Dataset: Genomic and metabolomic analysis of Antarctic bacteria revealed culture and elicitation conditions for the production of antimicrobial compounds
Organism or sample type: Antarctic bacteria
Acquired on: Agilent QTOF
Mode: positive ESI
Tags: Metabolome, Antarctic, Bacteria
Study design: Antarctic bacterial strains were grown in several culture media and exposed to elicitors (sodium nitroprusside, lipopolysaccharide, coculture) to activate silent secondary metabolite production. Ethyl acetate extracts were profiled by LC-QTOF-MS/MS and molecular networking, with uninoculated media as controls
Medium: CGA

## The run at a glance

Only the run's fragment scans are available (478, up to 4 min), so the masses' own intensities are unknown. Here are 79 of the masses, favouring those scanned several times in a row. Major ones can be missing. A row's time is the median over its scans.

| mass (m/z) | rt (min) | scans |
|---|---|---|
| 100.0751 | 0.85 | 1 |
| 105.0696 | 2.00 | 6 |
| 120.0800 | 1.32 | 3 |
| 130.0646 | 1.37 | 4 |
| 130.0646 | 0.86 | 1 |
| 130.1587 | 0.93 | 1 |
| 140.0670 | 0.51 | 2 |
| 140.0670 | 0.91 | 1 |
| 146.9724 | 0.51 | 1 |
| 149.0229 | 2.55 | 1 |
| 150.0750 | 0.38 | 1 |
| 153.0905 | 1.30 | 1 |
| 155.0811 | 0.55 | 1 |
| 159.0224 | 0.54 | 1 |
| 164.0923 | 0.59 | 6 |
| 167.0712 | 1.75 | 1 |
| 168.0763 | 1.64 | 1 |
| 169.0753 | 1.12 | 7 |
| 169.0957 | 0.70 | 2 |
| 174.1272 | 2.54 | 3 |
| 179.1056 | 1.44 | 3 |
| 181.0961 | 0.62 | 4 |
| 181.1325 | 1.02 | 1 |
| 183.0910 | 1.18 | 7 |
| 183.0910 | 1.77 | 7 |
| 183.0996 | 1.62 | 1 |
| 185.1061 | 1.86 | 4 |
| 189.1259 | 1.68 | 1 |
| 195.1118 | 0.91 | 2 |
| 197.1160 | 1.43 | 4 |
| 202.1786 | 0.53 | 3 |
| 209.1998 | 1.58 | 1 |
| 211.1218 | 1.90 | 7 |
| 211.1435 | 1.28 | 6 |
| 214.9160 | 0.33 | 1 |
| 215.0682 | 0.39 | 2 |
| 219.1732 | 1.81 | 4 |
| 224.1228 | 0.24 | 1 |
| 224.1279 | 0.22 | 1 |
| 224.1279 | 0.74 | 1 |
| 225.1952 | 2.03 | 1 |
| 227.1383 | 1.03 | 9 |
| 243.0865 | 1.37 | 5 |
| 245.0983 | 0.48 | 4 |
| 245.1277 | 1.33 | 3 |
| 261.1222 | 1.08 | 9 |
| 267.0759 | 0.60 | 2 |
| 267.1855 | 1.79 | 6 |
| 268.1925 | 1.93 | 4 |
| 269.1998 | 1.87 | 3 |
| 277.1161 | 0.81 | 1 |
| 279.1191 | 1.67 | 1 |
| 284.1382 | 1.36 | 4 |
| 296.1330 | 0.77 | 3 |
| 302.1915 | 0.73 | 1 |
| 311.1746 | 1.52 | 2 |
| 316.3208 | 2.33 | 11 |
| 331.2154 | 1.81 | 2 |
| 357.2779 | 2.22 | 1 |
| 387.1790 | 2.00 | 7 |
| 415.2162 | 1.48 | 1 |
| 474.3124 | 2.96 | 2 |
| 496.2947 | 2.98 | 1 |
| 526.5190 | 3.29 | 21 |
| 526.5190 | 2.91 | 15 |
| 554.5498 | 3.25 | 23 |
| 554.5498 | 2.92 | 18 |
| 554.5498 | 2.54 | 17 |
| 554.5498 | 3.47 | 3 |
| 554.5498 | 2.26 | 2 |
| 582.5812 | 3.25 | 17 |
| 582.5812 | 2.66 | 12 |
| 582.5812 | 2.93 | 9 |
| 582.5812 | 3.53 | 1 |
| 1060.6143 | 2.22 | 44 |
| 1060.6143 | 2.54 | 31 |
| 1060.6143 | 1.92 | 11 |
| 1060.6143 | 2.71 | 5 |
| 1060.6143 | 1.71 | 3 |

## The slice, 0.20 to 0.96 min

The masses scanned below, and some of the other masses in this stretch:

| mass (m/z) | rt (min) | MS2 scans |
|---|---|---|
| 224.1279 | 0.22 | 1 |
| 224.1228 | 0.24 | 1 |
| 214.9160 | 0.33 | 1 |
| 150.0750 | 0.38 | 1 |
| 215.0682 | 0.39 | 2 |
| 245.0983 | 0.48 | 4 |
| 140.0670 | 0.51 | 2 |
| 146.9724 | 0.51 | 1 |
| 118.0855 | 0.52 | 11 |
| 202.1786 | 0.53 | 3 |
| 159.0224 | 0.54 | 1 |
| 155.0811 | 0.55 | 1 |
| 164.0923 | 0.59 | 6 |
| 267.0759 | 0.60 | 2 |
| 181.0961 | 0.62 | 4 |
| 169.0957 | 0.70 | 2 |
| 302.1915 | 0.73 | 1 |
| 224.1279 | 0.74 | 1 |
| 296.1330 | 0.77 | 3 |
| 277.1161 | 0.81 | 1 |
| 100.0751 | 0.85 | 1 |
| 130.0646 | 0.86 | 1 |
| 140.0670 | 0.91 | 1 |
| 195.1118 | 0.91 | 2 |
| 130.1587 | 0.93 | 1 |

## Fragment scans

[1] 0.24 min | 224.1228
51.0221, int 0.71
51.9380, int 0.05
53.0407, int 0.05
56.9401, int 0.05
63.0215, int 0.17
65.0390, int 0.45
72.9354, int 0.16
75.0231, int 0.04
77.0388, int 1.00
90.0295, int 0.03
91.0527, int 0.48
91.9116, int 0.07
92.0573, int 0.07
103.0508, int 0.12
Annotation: Low-mass fragments fit 77.0388 C6H5+, 65.0390 C5H5+. Formula candidates: C7H18N3O5+, score 0.46. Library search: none.

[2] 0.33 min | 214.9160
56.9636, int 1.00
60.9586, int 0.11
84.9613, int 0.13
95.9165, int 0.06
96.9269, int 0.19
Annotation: Likely inorganic or metal-containing ion.

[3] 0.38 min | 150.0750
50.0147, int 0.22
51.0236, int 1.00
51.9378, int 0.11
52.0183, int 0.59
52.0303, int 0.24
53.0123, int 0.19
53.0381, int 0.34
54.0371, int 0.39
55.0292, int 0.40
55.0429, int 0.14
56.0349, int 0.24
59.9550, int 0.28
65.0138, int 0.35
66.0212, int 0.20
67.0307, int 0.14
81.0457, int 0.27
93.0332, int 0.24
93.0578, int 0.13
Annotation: Best ion formula, uncertain: C5H12NO4+. Another ion of the same compound would help confirm this. Some main peaks are unassigned, so the spectrum may be mixed.

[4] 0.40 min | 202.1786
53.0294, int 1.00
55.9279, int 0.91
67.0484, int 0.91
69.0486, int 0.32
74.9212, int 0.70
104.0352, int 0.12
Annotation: Best ion formula, uncertain: C11H24NO2+. Some main peaks are unassigned, so the spectrum may be mixed.

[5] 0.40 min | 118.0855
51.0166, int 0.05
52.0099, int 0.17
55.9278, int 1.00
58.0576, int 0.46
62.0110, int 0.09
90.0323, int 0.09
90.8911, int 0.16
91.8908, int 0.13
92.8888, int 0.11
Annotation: Best ion formula, uncertain: C5H12NO2+. Some main peaks are unassigned, so the spectrum may be mixed.

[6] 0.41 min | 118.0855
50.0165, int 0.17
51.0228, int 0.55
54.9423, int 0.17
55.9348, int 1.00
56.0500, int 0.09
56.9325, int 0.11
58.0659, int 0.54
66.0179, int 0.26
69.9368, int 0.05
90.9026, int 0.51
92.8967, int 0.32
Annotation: Best ion formula, uncertain: C5H12NO2+. Some main peaks are unassigned, so the spectrum may be mixed.

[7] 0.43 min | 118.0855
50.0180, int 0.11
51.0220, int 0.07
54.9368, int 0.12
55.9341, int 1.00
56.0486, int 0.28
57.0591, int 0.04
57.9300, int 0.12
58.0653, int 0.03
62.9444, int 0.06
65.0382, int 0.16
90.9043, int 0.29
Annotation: Ion formula C5H12NO2+; adduct and structure open. Some main peaks are unassigned, so the spectrum may be mixed.

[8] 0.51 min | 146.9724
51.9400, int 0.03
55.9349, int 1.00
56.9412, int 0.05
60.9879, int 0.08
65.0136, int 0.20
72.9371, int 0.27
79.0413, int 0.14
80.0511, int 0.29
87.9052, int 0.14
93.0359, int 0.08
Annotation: Best ion formula, uncertain: C5HClN2Na+. Some main peaks are unassigned, so the spectrum may be mixed.

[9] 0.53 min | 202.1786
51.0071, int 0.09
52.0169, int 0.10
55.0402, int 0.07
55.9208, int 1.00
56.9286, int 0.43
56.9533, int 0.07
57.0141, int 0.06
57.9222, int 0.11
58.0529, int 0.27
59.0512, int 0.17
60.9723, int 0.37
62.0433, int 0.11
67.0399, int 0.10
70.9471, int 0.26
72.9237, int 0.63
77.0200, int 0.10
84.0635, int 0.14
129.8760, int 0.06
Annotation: Ion formula C11H24NO2+; adduct and structure open. A better scan would help confirm this. Some main peaks are unassigned, so the spectrum may be mixed.

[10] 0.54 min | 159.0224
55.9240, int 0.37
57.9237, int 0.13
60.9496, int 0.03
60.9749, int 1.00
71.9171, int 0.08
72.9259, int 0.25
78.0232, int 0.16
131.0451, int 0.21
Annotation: Likely inorganic or metal-containing ion. A better scan would help confirm this.

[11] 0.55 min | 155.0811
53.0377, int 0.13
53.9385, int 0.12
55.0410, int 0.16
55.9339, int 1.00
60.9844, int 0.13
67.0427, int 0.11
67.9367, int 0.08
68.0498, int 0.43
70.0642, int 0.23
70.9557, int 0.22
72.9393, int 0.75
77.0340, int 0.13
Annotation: C7H11N2O2+; most likely C7H10N2O2 as [M+H]+. No structure assigned. Some main peaks are unassigned, so the spectrum may be mixed.

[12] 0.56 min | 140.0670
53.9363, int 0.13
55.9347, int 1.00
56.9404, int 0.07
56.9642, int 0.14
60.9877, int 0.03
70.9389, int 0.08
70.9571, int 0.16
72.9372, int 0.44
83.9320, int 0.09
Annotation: Ion formula C5H11NNaO2+; adduct and structure open. Another ion of the same compound would help confirm this. Some main peaks are unassigned, so the spectrum may be mixed.

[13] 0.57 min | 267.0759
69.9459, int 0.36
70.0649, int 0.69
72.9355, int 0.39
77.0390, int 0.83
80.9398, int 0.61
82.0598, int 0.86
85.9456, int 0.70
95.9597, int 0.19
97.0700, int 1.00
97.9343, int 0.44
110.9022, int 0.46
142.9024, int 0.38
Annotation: Best ion formula, uncertain: C15H11N2O3+. A better scan would help confirm this. Some main peaks are unassigned, so the spectrum may be mixed.

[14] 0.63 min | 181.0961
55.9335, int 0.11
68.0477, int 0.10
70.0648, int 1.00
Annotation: Ion formula C9H13N2O2+; adduct and structure open.
Fragment ions: m/z 70.0648 C4H8N+; m/z 68.0477 C4H6N+

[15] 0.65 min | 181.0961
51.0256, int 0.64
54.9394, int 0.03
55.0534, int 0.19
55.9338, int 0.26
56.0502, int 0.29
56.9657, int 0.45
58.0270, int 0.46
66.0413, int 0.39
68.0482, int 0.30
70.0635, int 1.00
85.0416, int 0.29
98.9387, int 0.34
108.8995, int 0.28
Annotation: Best ion formula, uncertain: C9H13N2O2+.

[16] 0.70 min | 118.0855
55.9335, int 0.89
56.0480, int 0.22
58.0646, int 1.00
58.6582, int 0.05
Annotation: Ion formula C5H12NO2+; adduct and structure open.
Fragment ions: m/z 58.0646 C3H8N+; m/z 56.0480 C3H6N+

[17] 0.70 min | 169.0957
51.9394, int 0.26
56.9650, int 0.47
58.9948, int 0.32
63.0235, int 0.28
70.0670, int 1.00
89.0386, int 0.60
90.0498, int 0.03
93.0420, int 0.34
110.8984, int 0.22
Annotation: Ion formula C8H13N2O2+; adduct and structure open. A better scan would help confirm this. Some main peaks are unassigned, so the spectrum may be mixed.

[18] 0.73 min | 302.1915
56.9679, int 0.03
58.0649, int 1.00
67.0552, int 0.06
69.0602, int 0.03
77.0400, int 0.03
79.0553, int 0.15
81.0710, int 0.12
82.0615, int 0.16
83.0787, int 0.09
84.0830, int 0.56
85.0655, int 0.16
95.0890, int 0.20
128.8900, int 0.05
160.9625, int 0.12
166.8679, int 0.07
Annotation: Low-mass fragments fit 81.0710 C6H9+, 79.0553 C6H7+, 67.0552 C5H7+, 58.0649 C3H8N+. No formula scored well. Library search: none.

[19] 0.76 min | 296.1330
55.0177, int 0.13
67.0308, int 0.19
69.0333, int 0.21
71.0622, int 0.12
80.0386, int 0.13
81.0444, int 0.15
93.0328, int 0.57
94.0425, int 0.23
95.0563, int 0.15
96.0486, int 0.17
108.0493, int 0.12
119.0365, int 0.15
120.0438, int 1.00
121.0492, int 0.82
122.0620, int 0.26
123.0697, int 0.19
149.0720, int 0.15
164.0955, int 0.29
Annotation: [M+H]+ of C12H17N5O4; best candidate, uncertain: N6,N6-Dimethyladenosine, CN(C)c1ncnc2c1ncn2C1OC(CO)C(O)C1O. Likely class: Purine nucleosides.
Structure candidates for C12H17N5O4 [M+H]+, most likely first: N6,N6-Dimethyladenosine, CN(C)c1ncnc2c1ncn2C1OC(CO)C(O)C1O, p=61%; N(6),2'-O-dimethyladenosine, CNc1ncnc2c1ncn2C1OC(CO)C(O)C1OC, p=4%; CN(C)c1ncnc2ncn(C3OC(CO)C(O)C3O)c12, p=3%; not listed, p=32%
Fragment ions: m/z 149.0720 C8H9N2O+; m/z 120.0438 C7H6NO+; m/z 93.0328 C6H5O+; m/z 81.0444 C4H5N2+; m/z 69.0333 C4H5O+; m/z 55.0177 C3H3O+

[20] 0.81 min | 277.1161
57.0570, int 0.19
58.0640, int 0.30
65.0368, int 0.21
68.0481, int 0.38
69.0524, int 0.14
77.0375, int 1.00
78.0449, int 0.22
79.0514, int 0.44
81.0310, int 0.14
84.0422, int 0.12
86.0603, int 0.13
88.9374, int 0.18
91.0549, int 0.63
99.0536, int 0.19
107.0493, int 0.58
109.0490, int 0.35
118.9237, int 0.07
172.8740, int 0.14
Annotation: [M+H]+ of C14H16N2O4; a weak lead is cyclo(3-Hydroxy-Pro-Tyr), O=C1NC(Cc2ccc(O)cc2)C(=O)N2CC(O)CC12 or something close to it. Likely class: Carboxylic acids and derivatives.
Fragment ions: m/z 109.0490 C3H9O4+; m/z 107.0493 C7H7O+; m/z 99.0536 C4H7N2O+; m/z 91.0549 C7H7+; m/z 86.0603 C4H8NO+; m/z 77.0375 C6H5+; m/z 68.0481 C4H6N+; m/z 65.0368 C5H5+; m/z 58.0640 C3H8N+

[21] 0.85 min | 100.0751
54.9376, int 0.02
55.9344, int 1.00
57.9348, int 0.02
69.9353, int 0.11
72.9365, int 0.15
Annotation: Ion formula C5H10NO+; adduct and structure open. Some main peaks are unassigned, so the spectrum may be mixed.

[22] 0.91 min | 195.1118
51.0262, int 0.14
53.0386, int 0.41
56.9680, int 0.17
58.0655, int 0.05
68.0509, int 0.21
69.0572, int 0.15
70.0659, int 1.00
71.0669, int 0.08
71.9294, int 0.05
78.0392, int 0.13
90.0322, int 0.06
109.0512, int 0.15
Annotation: Likely O=C1C2CCCN2C(=O)C2CCCN12 or a close isomer (C10H14N2O2, [M+H]+).
Fragment ions: m/z 90.0322 C6H4N+; m/z 70.0659 C4H8N+; m/z 68.0509 C4H6N+; m/z 58.0655 C3H8N+; m/z 53.0386 C4H5+

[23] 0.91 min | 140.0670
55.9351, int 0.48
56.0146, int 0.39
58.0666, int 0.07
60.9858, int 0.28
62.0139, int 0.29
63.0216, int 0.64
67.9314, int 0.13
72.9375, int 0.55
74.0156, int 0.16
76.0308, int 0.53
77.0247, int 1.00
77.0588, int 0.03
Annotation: Ion formula C5H11NNaO2+; adduct and structure open. Another ion of the same compound would help confirm this.

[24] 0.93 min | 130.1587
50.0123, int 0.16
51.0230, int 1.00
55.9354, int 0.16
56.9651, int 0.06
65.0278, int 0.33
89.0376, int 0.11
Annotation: Ion formula C8H20N+; adduct and structure open. A better scan would help confirm this.

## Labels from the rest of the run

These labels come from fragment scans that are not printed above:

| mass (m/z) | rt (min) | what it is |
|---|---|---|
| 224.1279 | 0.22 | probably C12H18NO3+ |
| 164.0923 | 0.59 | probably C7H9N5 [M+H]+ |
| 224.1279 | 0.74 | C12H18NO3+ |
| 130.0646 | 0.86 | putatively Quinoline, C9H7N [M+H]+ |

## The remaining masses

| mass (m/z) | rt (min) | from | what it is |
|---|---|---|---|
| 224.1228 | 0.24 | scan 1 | no label |
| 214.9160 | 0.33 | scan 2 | probably an inorganic or metal-containing ion |
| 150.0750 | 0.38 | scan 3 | tentatively C5H12NO4+ (the spectrum may be mixed) |
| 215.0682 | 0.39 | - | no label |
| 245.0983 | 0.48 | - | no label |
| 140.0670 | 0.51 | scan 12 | probably C5H11NNaO2+ (the spectrum may be mixed) |
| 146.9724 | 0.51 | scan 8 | tentatively C5HClN2Na+ (the spectrum may be mixed) |
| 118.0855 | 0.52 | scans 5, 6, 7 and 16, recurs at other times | tentatively C5H12NO2+ (the spectrum may be mixed) (perhaps background, or a peak's tail) |
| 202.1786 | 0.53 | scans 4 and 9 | tentatively C11H24NO2+ (the spectrum may be mixed) |
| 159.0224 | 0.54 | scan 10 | probably an inorganic or metal-containing ion |
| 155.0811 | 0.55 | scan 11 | probably C7H10N2O2 [M+H]+ (the spectrum may be mixed) |
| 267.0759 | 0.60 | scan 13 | tentatively C15H11N2O3+ (the spectrum may be mixed) |
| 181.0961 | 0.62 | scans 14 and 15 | C9H13N2O2+ |
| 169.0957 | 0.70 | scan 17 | probably C8H13N2O2+ (the spectrum may be mixed) |
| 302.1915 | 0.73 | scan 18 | no label |
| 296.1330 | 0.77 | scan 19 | tentatively N6,N6-Dimethyladenosine, C12H17N5O4 [M+H]+ |
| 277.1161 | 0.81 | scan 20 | tentatively cyclo(3-Hydroxy-Pro-Tyr) or an isomer, C14H16N2O4 [M+H]+ |
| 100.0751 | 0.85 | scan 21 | probably C5H10NO+ (the spectrum may be mixed) |
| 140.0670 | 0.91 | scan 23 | probably C5H11NNaO2+ |
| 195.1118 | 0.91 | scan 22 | likely O=C1C2CCCN2C(=O)C2CCCN12 or an isomer, C10H14N2O2 [M+H]+ |
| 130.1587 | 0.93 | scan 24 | probably C8H20N+ |